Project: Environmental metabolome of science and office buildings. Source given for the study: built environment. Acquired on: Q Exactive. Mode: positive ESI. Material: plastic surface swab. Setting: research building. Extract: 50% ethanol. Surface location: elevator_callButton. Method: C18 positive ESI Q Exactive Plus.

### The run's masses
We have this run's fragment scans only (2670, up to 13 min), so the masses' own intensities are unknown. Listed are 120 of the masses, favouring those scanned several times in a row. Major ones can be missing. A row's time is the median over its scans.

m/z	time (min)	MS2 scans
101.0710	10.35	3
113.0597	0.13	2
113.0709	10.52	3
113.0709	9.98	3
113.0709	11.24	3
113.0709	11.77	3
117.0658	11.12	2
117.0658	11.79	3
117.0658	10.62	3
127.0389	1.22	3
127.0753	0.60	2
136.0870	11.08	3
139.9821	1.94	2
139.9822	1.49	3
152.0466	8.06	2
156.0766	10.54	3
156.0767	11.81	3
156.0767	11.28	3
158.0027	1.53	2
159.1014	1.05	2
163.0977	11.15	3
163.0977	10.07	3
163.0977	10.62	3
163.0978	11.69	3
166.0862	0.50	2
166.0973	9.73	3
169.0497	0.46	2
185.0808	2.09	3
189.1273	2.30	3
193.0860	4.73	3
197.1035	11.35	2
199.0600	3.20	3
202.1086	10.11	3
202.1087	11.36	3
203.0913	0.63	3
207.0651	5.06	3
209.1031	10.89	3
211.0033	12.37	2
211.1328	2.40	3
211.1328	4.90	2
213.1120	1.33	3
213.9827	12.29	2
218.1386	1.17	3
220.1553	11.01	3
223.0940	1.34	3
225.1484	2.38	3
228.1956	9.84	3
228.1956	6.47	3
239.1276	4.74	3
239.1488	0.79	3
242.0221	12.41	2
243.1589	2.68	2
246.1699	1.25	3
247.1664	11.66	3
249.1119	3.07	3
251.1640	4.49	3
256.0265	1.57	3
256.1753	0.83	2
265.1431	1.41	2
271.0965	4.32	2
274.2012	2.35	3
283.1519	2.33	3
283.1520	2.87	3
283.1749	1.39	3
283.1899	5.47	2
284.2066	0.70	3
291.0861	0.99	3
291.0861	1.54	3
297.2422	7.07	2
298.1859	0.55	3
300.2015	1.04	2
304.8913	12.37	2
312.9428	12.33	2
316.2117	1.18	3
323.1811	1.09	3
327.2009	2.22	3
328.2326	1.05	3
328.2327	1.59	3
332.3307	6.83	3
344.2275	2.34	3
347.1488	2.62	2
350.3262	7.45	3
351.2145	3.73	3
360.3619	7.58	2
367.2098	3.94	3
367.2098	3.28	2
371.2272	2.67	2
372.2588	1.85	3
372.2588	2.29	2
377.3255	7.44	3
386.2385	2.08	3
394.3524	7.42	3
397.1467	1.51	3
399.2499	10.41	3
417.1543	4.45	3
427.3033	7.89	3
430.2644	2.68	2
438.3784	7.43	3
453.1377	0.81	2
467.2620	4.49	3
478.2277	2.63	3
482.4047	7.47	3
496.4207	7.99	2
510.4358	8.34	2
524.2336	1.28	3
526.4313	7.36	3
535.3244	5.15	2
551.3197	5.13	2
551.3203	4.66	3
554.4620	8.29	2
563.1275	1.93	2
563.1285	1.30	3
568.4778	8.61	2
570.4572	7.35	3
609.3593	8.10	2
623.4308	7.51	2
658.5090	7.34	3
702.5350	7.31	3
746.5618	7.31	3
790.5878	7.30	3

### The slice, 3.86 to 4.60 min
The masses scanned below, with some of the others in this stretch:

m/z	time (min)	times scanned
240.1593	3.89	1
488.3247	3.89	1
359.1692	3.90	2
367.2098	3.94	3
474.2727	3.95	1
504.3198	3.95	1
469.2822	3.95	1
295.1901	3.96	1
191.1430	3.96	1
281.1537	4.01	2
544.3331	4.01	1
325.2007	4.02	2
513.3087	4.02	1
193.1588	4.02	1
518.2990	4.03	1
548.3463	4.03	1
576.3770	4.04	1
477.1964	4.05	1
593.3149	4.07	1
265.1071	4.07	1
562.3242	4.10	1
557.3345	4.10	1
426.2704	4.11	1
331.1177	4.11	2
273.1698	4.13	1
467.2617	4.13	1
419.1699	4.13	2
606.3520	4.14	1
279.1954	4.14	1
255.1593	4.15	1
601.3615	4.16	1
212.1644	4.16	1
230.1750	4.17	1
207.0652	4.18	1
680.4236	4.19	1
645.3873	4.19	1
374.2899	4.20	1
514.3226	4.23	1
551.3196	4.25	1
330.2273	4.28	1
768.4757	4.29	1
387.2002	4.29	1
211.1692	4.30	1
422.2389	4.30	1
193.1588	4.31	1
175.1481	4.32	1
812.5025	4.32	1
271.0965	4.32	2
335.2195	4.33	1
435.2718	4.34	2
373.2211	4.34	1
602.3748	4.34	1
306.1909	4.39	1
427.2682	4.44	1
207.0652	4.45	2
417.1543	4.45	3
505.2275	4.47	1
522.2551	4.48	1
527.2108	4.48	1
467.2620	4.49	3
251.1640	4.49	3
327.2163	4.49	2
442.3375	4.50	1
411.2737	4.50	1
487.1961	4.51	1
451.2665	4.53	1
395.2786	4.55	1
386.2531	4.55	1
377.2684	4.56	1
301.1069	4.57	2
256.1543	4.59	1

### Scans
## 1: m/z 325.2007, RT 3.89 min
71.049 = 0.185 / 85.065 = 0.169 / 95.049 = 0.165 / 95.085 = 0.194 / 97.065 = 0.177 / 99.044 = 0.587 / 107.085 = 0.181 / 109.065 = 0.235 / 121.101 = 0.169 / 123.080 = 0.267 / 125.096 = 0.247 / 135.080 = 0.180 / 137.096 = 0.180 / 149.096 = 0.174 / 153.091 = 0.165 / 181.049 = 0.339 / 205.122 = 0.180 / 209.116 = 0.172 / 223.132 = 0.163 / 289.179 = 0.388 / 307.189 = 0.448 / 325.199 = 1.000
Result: Precursor loses 2 H2O to 289.179. Low-mass fragments fit 149.096 C10H13O+, 137.096 C9H13O+, 135.080 C9H11O+, 125.096 C8H13O+, 123.080 C8H11O+, 121.101 C9H13+, 109.065 C7H9O+, 107.085 C8H11+, 99.044 C5H7O2+, 97.065 C6H9O+, 95.085 C7H11+, 95.049 C6H7O+, 85.065 C5H9O+, 71.049 C4H7O+. Formula: undetermined. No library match.

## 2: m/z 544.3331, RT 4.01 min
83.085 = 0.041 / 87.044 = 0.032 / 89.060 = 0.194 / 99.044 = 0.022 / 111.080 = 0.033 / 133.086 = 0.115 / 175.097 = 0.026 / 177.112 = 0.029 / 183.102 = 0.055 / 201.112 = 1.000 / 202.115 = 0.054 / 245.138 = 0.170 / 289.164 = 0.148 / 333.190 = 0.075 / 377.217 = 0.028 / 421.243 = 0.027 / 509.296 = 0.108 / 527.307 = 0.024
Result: Tentatively O=C(CCCCCCC(=O)OCCOCCOCCOCCO)OCCOCCOCCOCCO (C24H46O12, [M+NH4]+). Likely class: Fatty Acyls.
Fragment ions: 509.296: C24H45O11+ | 289.164: C14H25O6+ | 245.138: C12H21O5+ | 201.112: C10H17O4+ | 183.102: C10H15O3+ | 133.086: C6H13O3+ | 89.060: C4H9O2+ | 83.085: C6H11+
Chance of each structure for C24H46O12 [M+NH4]+: O=C(CCCCCCC(=O)OCCOCCOCCOCCO)OCCOCCOCCOCCO 0.62 | something else 0.38

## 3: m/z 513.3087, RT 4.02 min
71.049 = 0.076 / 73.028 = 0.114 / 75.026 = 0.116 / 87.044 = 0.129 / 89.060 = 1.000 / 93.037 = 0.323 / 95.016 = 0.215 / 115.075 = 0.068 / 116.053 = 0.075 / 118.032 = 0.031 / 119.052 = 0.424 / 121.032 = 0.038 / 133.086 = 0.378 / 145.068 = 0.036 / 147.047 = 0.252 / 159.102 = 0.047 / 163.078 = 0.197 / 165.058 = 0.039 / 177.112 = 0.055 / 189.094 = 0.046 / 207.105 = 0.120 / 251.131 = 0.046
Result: Ranked ion formulas (unconfirmed): C24H49O9S+, score 0.84. The first would be C24H48O9S as [M+H]+. If C24H49O9S+: assigned ions: 251.131 C11H23O4S+, 207.105 C9H19O3S+, 189.094 C9H17O2S+, 177.112 C8H17O4+, 163.078 C7H15O2S+, 159.102 C8H15O3+, 147.047 C6H11O2S+, 133.086 C6H13O3+, 119.052 C5H11OS+, 115.075 C6H11O2+, 95.016 C2H7O2S+, 93.037 C3H9OS+, 89.060 C4H9O2+, 87.044 C4H7O2+, 75.026 C3H7S+, 73.028 C3H5O2+, 71.049 C4H7O+. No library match.

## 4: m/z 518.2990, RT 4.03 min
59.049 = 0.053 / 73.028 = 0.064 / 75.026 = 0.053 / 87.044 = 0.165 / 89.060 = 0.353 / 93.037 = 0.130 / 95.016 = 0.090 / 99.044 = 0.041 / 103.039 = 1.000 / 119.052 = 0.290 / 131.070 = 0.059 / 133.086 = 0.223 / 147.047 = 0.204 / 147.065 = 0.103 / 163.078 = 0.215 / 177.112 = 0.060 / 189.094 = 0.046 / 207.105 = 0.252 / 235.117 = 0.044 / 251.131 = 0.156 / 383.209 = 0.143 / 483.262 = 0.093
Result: Low-mass fragments fit 147.065 C6H11O4+, 133.086 C6H13O3+, 131.070 C6H11O3+, 103.039 C4H7O3+, 89.060 C4H9O2+, 87.044 C4H7O2+, 73.028 C3H5O2+, 59.049 C3H7O+. Commonly read as 133.086 (polyethylene glycol unit), 89.060 (polyethylene glycol unit), though other structures fit. Ranked ion formulas (unconfirmed): C22H48NO10S+, score 0.09. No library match.

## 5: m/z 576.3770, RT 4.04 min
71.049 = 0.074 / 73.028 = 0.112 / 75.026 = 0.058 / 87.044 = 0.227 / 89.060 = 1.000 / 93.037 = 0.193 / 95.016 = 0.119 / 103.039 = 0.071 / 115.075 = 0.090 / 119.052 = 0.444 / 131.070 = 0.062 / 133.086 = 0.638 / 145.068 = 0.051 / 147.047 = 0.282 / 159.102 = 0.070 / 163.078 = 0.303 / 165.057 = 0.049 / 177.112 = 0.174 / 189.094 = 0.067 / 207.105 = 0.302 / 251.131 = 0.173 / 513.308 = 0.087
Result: Low-mass fragments fit 159.102 C8H15O3+, 133.086 C6H13O3+, 131.070 C6H11O3+, 115.075 C6H11O2+, 103.039 C4H7O3+, 89.060 C4H9O2+, 87.044 C4H7O2+, 73.028 C3H5O2+, 71.049 C4H7O+. Commonly read as 133.086 (polyethylene glycol unit), 89.060 (polyethylene glycol unit), though other structures fit. Formula: undetermined. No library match.

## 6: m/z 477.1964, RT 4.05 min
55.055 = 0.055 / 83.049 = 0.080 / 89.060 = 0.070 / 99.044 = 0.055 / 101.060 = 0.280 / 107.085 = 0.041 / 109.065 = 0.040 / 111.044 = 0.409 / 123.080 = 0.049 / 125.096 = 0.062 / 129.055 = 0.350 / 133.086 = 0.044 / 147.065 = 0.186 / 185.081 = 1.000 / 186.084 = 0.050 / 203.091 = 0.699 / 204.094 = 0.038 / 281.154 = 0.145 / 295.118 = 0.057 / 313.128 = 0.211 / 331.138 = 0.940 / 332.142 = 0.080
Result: Tentatively O=C(O)CCCCC(=O)OCC(COC(=O)CCCCC(=O)O)OC(=O)CCCCC(=O)O (C21H32O12, [M+H]+).
Fragment ions: 331.138: C15H23O8+ | 313.128: C15H21O7+ | 295.118: C15H19O6+ | 281.154: C19H21O2+ | 203.091: C9H15O5+ | 185.081: C9H13O4+ | 147.065: C6H11O4+ | 133.086: C6H13O3+ | 129.055: C6H9O3+ | 125.096: C8H13O+ | 123.080: C8H11O+ | 111.044: C6H7O2+ | 107.085: C8H11+ | 101.060: C5H9O2+ | 99.044: C5H7O2+ | 89.060: C4H9O2+ | 83.049: C5H7O+ | 55.055: C4H7+
Chance of each structure for C21H32O12 [M+H]+: O=C(O)CCCCC(=O)OCC(COC(=O)CCCCC(=O)O)OC(=O)CCCCC(=O)O 0.69 | something else 0.31

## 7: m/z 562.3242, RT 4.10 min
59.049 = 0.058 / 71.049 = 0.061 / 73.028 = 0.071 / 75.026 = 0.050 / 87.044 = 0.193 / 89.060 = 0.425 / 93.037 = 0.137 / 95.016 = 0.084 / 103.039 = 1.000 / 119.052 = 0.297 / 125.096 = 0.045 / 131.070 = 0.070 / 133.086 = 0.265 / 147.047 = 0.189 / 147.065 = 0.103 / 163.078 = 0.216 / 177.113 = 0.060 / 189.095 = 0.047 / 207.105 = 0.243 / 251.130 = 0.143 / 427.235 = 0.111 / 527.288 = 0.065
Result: Low-mass fragments fit 147.065 C6H11O4+, 133.086 C6H13O3+, 131.070 C6H11O3+, 103.039 C4H7O3+, 89.060 C4H9O2+, 87.044 C4H7O2+, 73.028 C3H5O2+, 71.049 C4H7O+, 59.049 C3H7O+. Commonly read as 133.086 (polyethylene glycol unit), 89.060 (polyethylene glycol unit), though other structures fit. Formula: undetermined. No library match.

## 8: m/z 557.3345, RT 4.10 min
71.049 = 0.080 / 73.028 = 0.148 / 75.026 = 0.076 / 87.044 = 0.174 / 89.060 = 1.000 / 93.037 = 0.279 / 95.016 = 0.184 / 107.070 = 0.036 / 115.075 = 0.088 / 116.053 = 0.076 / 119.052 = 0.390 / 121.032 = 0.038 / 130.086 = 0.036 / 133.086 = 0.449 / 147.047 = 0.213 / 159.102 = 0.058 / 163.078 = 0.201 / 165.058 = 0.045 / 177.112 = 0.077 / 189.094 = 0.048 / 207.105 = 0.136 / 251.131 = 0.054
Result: Low-mass fragments fit 159.102 C8H15O3+, 133.086 C6H13O3+, 115.075 C6H11O2+, 89.060 C4H9O2+, 87.044 C4H7O2+, 73.028 C3H5O2+, 71.049 C4H7O+. Commonly read as 133.086 (polyethylene glycol unit), 89.060 (polyethylene glycol unit), though other structures fit. Ranked ion formulas (unconfirmed): C26H53O10S+, score 0.13. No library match.

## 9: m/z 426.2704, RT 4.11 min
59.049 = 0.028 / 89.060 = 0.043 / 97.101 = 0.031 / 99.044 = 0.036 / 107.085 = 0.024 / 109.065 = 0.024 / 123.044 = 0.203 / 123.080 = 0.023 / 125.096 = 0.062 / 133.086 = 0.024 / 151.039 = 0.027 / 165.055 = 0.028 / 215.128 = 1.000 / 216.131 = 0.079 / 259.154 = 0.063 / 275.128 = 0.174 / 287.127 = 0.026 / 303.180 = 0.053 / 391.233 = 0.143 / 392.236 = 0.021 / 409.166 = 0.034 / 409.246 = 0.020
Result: C19H40NO9+; most likely C19H36O9 as [M+NH4]+. No structure assigned.
Fragment ions: 391.233: C19H35O8+ | 215.128: C11H19O4+ | 125.096: C8H13O+ | 123.044: C7H7O2+ | 89.060: C4H9O2+
Chance of each structure for C19H36O9 [M+NH4]+: O=C(O)CCCCCCCC(=O)OCCOCCOCCOCCOCCO (in silico) 0.20 | something else 0.80

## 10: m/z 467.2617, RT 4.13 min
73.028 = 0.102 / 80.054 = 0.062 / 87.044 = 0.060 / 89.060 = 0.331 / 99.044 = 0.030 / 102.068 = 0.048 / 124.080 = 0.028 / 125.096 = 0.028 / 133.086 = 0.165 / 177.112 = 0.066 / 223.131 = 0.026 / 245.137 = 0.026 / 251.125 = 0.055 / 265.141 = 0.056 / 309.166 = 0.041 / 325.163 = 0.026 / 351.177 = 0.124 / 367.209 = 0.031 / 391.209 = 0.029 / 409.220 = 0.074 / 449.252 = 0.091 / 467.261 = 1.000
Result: Best ion formula, uncertain: C23H40NaO8+.
Fragment ions: 467.261: C23H40NaO8+ (precursor) | 449.252: C23H38NaO7+ | 409.220: C20H34NaO7+ | 391.209: C20H32NaO6+ | 367.209: C18H32NaO6+ | 351.177: C17H28NaO6+ | 325.163: C15H26NaO6+ | 265.141: C13H22NaO4+ | 251.125: C12H20NaO4+ | 223.131: C11H20NaO3+ | 177.112: C8H17O4+ | 133.086: C6H13O3+ | 125.096: C8H13O+ | 99.044: C5H7O2+ | 89.060: C4H9O2+ | 87.044: C4H7O2+ | 73.028: C3H5O2+

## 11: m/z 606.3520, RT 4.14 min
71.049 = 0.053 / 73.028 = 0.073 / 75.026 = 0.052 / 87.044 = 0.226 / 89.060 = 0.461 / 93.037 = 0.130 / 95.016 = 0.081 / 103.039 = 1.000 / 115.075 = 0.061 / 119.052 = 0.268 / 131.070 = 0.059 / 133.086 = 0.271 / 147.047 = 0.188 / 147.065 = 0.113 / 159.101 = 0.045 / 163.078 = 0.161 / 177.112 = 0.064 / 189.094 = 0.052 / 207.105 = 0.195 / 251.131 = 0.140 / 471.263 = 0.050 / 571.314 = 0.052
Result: Low-mass fragments fit 147.065 C6H11O4+, 133.086 C6H13O3+, 131.070 C6H11O3+, 115.075 C6H11O2+, 103.039 C4H7O3+, 89.060 C4H9O2+, 87.044 C4H7O2+, 73.028 C3H5O2+, 71.049 C4H7O+. Commonly read as 133.086 (polyethylene glycol unit), 89.060 (polyethylene glycol unit), though other structures fit. Formula: undetermined. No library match.

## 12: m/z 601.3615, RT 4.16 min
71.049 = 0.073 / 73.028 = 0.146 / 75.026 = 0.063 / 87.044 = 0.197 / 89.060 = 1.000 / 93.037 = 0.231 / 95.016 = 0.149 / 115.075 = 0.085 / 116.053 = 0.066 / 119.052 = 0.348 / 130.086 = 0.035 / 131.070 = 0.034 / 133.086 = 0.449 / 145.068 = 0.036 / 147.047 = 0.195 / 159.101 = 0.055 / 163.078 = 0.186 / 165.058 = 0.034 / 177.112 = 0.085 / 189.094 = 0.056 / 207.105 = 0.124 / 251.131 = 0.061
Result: Low-mass fragments fit 159.101 C8H15O3+, 133.086 C6H13O3+, 115.075 C6H11O2+, 89.060 C4H9O2+, 87.044 C4H7O2+, 73.028 C3H5O2+, 71.049 C4H7O+. Commonly read as 133.086 (polyethylene glycol unit), 89.060 (polyethylene glycol unit), though other structures fit. Ranked ion formulas (unconfirmed): C28H57O11S+, score 0.13. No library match.

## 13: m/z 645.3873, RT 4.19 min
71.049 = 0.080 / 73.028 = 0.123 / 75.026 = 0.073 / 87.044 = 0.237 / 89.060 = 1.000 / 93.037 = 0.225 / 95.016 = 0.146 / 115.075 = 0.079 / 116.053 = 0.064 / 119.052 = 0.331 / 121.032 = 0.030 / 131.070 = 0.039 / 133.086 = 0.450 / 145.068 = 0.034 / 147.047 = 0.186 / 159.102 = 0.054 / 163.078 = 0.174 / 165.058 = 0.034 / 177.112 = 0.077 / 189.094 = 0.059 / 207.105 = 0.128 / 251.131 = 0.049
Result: Low-mass fragments fit 159.102 C8H15O3+, 133.086 C6H13O3+, 115.075 C6H11O2+, 89.060 C4H9O2+, 87.044 C4H7O2+, 73.028 C3H5O2+, 71.049 C4H7O+. Commonly read as 133.086 (polyethylene glycol unit), 89.060 (polyethylene glycol unit), though other structures fit. Ranked ion formulas (unconfirmed): C30H61O12S+, score 0.13. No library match.

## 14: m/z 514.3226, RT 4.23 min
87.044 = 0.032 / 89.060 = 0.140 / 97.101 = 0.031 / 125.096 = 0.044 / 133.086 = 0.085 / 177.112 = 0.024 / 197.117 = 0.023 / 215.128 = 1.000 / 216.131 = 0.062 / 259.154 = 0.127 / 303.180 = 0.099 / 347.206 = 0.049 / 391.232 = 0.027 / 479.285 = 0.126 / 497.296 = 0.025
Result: C23H48NO11+; most likely C23H44O11 as [M+NH4]+. No structure assigned.
Fragment ions: 479.285: C23H43O10+ | 259.154: C13H23O5+ | 215.128: C11H19O4+ | 133.086: C6H13O3+ | 125.096: C8H13O+ | 89.060: C4H9O2+
Chance of each structure for C23H44O11 [M+NH4]+: O=C(O)CCCCCCCC(=O)OCCOCCOCCOCCOCCOCCOCCO (in silico) 0.15 | O=C(CCCCCCCC(=O)OCCOCCOCCOCCO)OCCOCCOCCO (in silico) 0.07 | something else 0.78

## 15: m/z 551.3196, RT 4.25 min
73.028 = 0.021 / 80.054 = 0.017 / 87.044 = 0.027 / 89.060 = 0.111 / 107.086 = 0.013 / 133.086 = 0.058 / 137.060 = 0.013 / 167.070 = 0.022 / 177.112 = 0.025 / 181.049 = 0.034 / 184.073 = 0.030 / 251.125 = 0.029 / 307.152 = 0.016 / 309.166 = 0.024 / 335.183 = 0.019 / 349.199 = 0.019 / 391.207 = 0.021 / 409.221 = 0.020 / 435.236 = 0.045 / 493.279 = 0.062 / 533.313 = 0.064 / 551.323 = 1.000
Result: Low-mass fragments fit 133.086 C6H13O3+, 107.086 C8H11+, 89.060 C4H9O2+, 87.044 C4H7O2+, 73.028 C3H5O2+. Commonly read as 133.086 (polyethylene glycol unit), 89.060 (polyethylene glycol unit), though other structures fit. Formula: undetermined. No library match.

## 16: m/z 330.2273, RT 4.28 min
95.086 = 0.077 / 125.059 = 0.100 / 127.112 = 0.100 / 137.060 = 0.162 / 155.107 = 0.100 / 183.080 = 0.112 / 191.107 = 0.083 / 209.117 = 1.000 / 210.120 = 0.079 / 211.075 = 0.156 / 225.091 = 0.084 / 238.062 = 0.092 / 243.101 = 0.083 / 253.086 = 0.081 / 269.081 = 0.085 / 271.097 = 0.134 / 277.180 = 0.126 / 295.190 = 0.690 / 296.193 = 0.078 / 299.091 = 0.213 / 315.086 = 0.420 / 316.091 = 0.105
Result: C17H32NO5+; most likely C17H28O5 as [M+NH4]+. No structure assigned. Some main peaks are unassigned, so the spectrum may be mixed.

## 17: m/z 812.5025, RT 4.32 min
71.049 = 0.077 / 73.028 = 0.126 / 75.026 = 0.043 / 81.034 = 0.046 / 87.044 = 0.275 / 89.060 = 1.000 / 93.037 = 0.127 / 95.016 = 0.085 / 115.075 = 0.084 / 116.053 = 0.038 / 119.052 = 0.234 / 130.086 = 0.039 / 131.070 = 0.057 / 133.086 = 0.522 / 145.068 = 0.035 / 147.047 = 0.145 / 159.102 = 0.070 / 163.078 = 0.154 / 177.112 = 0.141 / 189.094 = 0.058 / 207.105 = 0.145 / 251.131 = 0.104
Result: Low-mass fragments fit 159.102 C8H15O3+, 133.086 C6H13O3+, 131.070 C6H11O3+, 115.075 C6H11O2+, 89.060 C4H9O2+, 87.044 C4H7O2+, 73.028 C3H5O2+, 71.049 C4H7O+. Commonly read as 133.086 (polyethylene glycol unit), 89.060 (polyethylene glycol unit), though other structures fit. Formula: undetermined. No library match.

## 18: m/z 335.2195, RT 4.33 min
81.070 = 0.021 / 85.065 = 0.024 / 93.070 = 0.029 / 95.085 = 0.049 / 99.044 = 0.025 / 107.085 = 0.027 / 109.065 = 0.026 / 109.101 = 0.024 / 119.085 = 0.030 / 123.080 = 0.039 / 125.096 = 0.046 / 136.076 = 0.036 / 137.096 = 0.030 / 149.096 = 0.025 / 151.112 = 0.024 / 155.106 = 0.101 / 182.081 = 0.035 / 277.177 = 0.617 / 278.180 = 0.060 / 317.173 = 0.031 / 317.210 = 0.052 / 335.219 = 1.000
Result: Best ion formula, uncertain: C18H32NaO4+. The call may need more than this one scan.
Fragment ions: 335.219: C18H32NaO4+ (precursor) | 277.177: C15H26NaO3+ | 155.106: C9H15O2+ | 149.096: C10H13O+ | 137.096: C9H13O+ | 125.096: C8H13O+ | 123.080: C8H11O+ | 119.085: C9H11+ | 109.065: C7H9O+ | 107.085: C8H11+ | 99.044: C5H7O2+ | 95.085: C7H11+ | 93.070: C7H9+

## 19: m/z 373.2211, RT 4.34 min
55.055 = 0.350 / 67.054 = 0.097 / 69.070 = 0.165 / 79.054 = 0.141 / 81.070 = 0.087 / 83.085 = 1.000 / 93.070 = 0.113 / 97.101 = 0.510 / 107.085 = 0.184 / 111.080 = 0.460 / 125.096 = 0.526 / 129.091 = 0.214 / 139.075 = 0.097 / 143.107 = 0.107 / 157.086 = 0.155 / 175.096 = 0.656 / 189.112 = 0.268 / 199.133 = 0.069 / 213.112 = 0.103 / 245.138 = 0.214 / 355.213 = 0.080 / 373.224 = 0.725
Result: Best ion formula, uncertain: C19H33O7+.
Fragment ions: 373.224: C19H33O7+ (precursor) | 245.138: C12H21O5+ | 213.112: C11H17O4+ | 199.133: C11H19O3+ | 189.112: C9H17O4+ | 175.096: C8H15O4+ | 157.086: C8H13O3+ | 143.107: C8H15O2+ | 139.075: C8H11O2+ | 129.091: C7H13O2+ | 125.096: C8H13O+ | 111.080: C7H11O+ | 107.085: C8H11+ | 97.101: C7H13+ | 93.070: C7H9+ | 83.085: C6H11+ | 81.070: C6H9+ | 79.054: C6H7+ | 69.070: C5H9+ | 67.054: C5H7+ | 55.055: C4H7+

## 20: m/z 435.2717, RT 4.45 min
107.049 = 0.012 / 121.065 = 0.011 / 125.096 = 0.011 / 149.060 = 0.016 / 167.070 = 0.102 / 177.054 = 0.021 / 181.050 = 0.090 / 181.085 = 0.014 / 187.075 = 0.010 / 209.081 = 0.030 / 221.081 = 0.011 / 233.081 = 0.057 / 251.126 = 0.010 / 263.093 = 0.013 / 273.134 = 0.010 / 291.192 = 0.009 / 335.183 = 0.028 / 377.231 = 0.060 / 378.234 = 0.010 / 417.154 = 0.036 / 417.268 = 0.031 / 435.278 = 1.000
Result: Low-mass fragments fit 167.070 C9H11O3+, 125.096 C8H13O+, 121.065 C8H9O+, 107.049 C7H7O+. Formula: undetermined. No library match.

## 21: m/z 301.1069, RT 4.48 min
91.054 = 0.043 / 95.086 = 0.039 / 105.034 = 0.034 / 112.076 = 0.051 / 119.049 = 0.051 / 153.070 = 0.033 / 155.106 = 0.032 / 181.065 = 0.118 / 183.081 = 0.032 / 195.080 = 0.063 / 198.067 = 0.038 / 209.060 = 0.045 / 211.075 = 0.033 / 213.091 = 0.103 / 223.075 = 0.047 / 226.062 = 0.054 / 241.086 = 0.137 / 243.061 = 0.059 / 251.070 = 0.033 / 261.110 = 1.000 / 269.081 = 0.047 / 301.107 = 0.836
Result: Ion formula C17H17O5+; adduct and structure open.

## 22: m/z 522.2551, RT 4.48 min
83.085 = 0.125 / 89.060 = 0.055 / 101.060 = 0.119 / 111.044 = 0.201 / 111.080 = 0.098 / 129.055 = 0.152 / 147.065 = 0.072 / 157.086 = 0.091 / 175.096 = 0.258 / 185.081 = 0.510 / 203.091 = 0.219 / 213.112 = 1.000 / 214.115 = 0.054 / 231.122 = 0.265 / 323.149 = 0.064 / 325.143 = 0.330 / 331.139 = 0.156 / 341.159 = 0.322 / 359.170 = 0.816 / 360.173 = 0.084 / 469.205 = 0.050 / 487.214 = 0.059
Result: Best ion formula, uncertain: C23H40NO12+.
Fragment ions: 469.205: C23H33O10+ | 359.170: C17H27O8+ | 341.159: C17H25O7+ | 331.139: C15H23O8+ | 231.122: C11H19O5+ | 213.112: C11H17O4+ | 203.091: C9H15O5+ | 185.081: C9H13O4+ | 175.096: C8H15O4+ | 157.086: C8H13O3+ | 147.065: C6H11O4+ | 129.055: C6H9O3+ | 111.080: C7H11O+ | 111.044: C6H7O2+ | 101.060: C5H9O2+ | 89.060: C4H9O2+ | 83.085: C6H11+

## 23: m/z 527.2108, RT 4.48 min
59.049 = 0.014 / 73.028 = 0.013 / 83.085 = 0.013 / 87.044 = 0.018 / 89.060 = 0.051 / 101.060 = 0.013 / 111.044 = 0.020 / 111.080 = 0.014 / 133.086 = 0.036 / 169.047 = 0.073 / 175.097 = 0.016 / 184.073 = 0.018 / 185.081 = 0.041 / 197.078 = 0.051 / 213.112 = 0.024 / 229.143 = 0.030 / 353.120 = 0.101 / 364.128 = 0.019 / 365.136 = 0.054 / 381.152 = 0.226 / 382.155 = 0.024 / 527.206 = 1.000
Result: Low-mass fragments fit 133.086 C6H13O3+, 111.080 C7H11O+, 111.044 C6H7O2+, 101.060 C5H9O2+, 89.060 C4H9O2+, 87.044 C4H7O2+, 83.085 C6H11+, 73.028 C3H5O2+, 59.049 C3H7O+. Commonly read as 133.086 (polyethylene glycol unit), 89.060 (polyethylene glycol unit), though other structures fit. Formula: undetermined. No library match.

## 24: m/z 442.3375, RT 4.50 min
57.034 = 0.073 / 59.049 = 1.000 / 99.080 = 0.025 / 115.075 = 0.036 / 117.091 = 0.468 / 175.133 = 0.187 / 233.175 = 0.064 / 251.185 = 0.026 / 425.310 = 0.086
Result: [M+NH4]+ of C21H44O8, probably PPG (7), CC(O)COC(C)COC(C)COC(C)COC(C)COC(C)COC(C)CO. Likely class: Organooxygen compounds.
Fragment ions: 425.310: C21H45O8+ | 233.175: C12H25O4+ | 175.133: C9H19O3+ | 117.091: C6H13O2+ | 59.049: C3H7O+ | 57.034: C3H5O+
Chance of each structure for C21H44O8 [M+NH4]+: PPG (7), CC(O)COC(C)COC(C)COC(C)COC(C)COC(C)COC(C)CO 0.85 | CC(O)COCC(C)OCC(C)OCC(C)OCC(C)OCC(C)OCC(C)O 0.03 | something else 0.12

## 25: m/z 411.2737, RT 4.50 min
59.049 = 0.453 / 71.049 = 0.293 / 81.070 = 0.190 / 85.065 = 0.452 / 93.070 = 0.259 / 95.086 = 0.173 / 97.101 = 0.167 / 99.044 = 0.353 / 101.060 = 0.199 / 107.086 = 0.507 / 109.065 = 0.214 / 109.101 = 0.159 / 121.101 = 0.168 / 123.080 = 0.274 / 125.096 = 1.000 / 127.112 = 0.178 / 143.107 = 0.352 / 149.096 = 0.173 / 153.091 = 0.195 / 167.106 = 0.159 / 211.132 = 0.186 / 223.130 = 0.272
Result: C23H39O6+; most likely C23H38O6 as [M+H]+. No structure assigned.
Fragment ions: 211.132: C12H19O3+ | 167.106: C10H15O2+ | 153.091: C9H13O2+ | 149.096: C10H13O+ | 143.107: C8H15O2+ | 127.112: C8H15O+ | 125.096: C8H13O+ | 123.080: C8H11O+ | 121.101: C9H13+ | 109.101: C8H13+ | 109.065: C7H9O+ | 107.086: C8H11+ | 101.060: C5H9O2+ | 99.044: C5H7O2+ | 97.101: C7H13+ | 95.086: C7H11+ | 93.070: C7H9+ | 85.065: C5H9O+ | 81.070: C6H9+ | 71.049: C4H7O+ | 59.049: C3H7O+

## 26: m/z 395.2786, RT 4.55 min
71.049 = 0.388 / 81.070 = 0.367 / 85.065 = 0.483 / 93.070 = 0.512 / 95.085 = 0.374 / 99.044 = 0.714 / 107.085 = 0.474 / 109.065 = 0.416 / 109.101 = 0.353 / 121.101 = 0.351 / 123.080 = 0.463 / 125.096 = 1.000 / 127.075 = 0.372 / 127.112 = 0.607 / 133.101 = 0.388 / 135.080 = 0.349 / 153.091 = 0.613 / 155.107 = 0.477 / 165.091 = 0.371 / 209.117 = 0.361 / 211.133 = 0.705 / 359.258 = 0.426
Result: Ion formula C23H39O5+; adduct and structure open. A better scan would help confirm this.
Fragment ions: 359.258: C23H35O3+ | 211.133: C12H19O3+ | 209.117: C12H17O3+ | 165.091: C10H13O2+ | 155.107: C9H15O2+ | 153.091: C9H13O2+ | 135.080: C9H11O+ | 133.101: C10H13+ | 127.112: C8H15O+ | 127.075: C7H11O2+ | 125.096: C8H13O+ | 123.080: C8H11O+ | 121.101: C9H13+ | 109.101: C8H13+ | 109.065: C7H9O+ | 107.085: C8H11+ | 99.044: C5H7O2+ | 95.085: C7H11+ | 93.070: C7H9+ | 85.065: C5H9O+ | 81.070: C6H9+ | 71.049: C4H7O+

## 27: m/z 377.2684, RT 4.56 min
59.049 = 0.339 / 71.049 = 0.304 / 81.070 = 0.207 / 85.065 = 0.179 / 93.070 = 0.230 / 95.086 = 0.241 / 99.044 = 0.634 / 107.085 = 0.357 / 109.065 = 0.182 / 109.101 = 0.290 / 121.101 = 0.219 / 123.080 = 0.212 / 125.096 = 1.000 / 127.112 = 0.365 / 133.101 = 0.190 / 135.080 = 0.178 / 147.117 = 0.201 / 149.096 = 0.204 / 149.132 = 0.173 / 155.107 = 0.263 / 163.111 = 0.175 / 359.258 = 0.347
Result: Ion formula C23H37O4+; adduct and structure open. A better scan would help confirm this.
Fragment ions: 359.258: C23H35O3+ | 163.111: C11H15O+ | 155.107: C9H15O2+ | 149.132: C11H17+ | 149.096: C10H13O+ | 147.117: C11H15+ | 135.080: C9H11O+ | 133.101: C10H13+ | 127.112: C8H15O+ | 125.096: C8H13O+ | 123.080: C8H11O+ | 121.101: C9H13+ | 109.101: C8H13+ | 109.065: C7H9O+ | 107.085: C8H11+ | 99.044: C5H7O2+ | 95.086: C7H11+ | 93.070: C7H9+ | 85.065: C5H9O+ | 81.070: C6H9+ | 71.049: C4H7O+ | 59.049: C3H7O+

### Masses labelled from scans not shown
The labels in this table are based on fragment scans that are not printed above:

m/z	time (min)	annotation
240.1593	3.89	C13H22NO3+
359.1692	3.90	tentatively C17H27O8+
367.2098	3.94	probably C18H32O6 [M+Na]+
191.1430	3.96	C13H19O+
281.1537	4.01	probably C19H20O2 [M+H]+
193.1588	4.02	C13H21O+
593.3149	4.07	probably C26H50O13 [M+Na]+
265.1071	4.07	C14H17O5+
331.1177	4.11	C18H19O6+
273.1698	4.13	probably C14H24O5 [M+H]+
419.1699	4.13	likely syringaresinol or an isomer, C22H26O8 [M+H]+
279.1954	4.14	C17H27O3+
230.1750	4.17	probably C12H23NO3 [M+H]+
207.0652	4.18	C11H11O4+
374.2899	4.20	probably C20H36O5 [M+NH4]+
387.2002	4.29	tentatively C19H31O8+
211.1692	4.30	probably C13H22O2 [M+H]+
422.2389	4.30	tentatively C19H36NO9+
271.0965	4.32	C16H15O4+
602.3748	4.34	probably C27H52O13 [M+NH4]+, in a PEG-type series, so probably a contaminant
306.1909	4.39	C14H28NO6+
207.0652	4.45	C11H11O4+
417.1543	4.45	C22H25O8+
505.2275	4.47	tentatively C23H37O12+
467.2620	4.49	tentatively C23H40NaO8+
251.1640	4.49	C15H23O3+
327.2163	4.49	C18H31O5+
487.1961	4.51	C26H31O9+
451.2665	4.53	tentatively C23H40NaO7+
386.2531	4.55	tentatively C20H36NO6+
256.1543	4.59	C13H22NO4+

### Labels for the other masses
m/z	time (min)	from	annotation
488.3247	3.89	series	probably an ethoxylated polymer, one of a series with steps of C2H4O
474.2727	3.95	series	probably an ethoxylated polymer, one of a series with steps of C2H4O
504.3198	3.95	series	probably an ethoxylated polymer, one of a series with steps of C2H4O
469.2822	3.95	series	probably an ethoxylated polymer, one of a series with steps of C2H4O
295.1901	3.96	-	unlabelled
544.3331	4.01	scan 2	tentatively O=C(CCCCCCC(=O)OCCOCCOCCOCCO)OCCOCCOCCOCCO, C24H46O12 [M+NH4]+, usually a lab contaminant
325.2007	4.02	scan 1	unlabelled
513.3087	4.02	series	probably an ethoxylated polymer, one of a series with steps of C2H4O
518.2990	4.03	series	probably an ethoxylated polymer, one of a series with steps of C2H4O
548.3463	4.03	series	probably an ethoxylated polymer, one of a series with steps of C2H4O
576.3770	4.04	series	probably an ethoxylated polymer, one of a series with steps of C2H4O
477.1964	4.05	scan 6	tentatively O=C(O)CCCCC(=O)OCC(COC(=O)CCCCC(=O)O)OC(=O)CCCCC(=O)O, C21H32O12 [M+H]+, usually a lab contaminant
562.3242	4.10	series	probably an ethoxylated polymer, one of a series with steps of C2H4O
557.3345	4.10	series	probably an ethoxylated polymer, one of a series with steps of C2H4O
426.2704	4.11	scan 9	probably C19H36O9 [M+NH4]+, in a PEG-type series, so probably a contaminant
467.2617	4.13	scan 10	tentatively C23H40NaO8+
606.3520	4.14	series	probably an ethoxylated polymer, one of a series with steps of C2H4O
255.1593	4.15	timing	probably [M+H-H2O]+ of the molecule that gives 273.1698 (C14H24O5)
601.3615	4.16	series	probably an ethoxylated polymer, one of a series with steps of C2H4O
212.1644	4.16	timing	probably [M+H-H2O]+ of the molecule that gives 230.1750 (C12H23NO3)
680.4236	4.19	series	probably an ethoxylated polymer, one of a series with steps of C2H4O
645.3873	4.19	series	probably an ethoxylated polymer, one of a series with steps of C2H4O
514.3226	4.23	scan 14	probably C23H44O11 [M+NH4]+, in a PEG-type series, so probably a contaminant
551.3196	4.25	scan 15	unlabelled
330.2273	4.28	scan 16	probably C17H28O5 [M+NH4]+ (the spectrum may be mixed)
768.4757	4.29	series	probably an ethoxylated polymer, one of a series with steps of C2H4O
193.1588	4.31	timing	probably [M+H-H2O]+ of the molecule that gives 211.1692 (C13H22O2)
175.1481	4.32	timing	probably [M+H-2H2O]+ of the molecule that gives 211.1692 (C13H22O2)
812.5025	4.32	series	probably an ethoxylated polymer, one of a series with steps of C2H4O
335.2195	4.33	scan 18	tentatively C18H32NaO4+
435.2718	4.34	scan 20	unlabelled
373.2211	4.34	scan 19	tentatively C19H33O7+
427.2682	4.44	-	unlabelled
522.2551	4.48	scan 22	tentatively C23H40NO12+
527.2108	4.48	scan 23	unlabelled
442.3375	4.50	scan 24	likely PPG (7), C21H44O8 [M+NH4]+, usually a lab contaminant
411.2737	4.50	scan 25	probably C23H38O6 [M+H]+
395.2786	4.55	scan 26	probably C23H39O5+
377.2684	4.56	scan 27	probably C23H37O4+
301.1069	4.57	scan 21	probably C17H17O5+

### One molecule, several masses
- At 4.13 min, 2 masses probably come from one molecule, C14H24O5: 273.1698 [M+H]+ and 255.1593 [M+H-H2O]+.
- At 4.17 min, 2 masses probably come from one molecule, C12H23NO3: 230.1750 [M+H]+ and 212.1644 [M+H-H2O]+.
- At 4.30 min, 3 masses probably come from one molecule, C13H22O2: 211.1692 [M+H]+, 193.1588 [M+H-H2O]+ and 175.1481 [M+H-2H2O]+.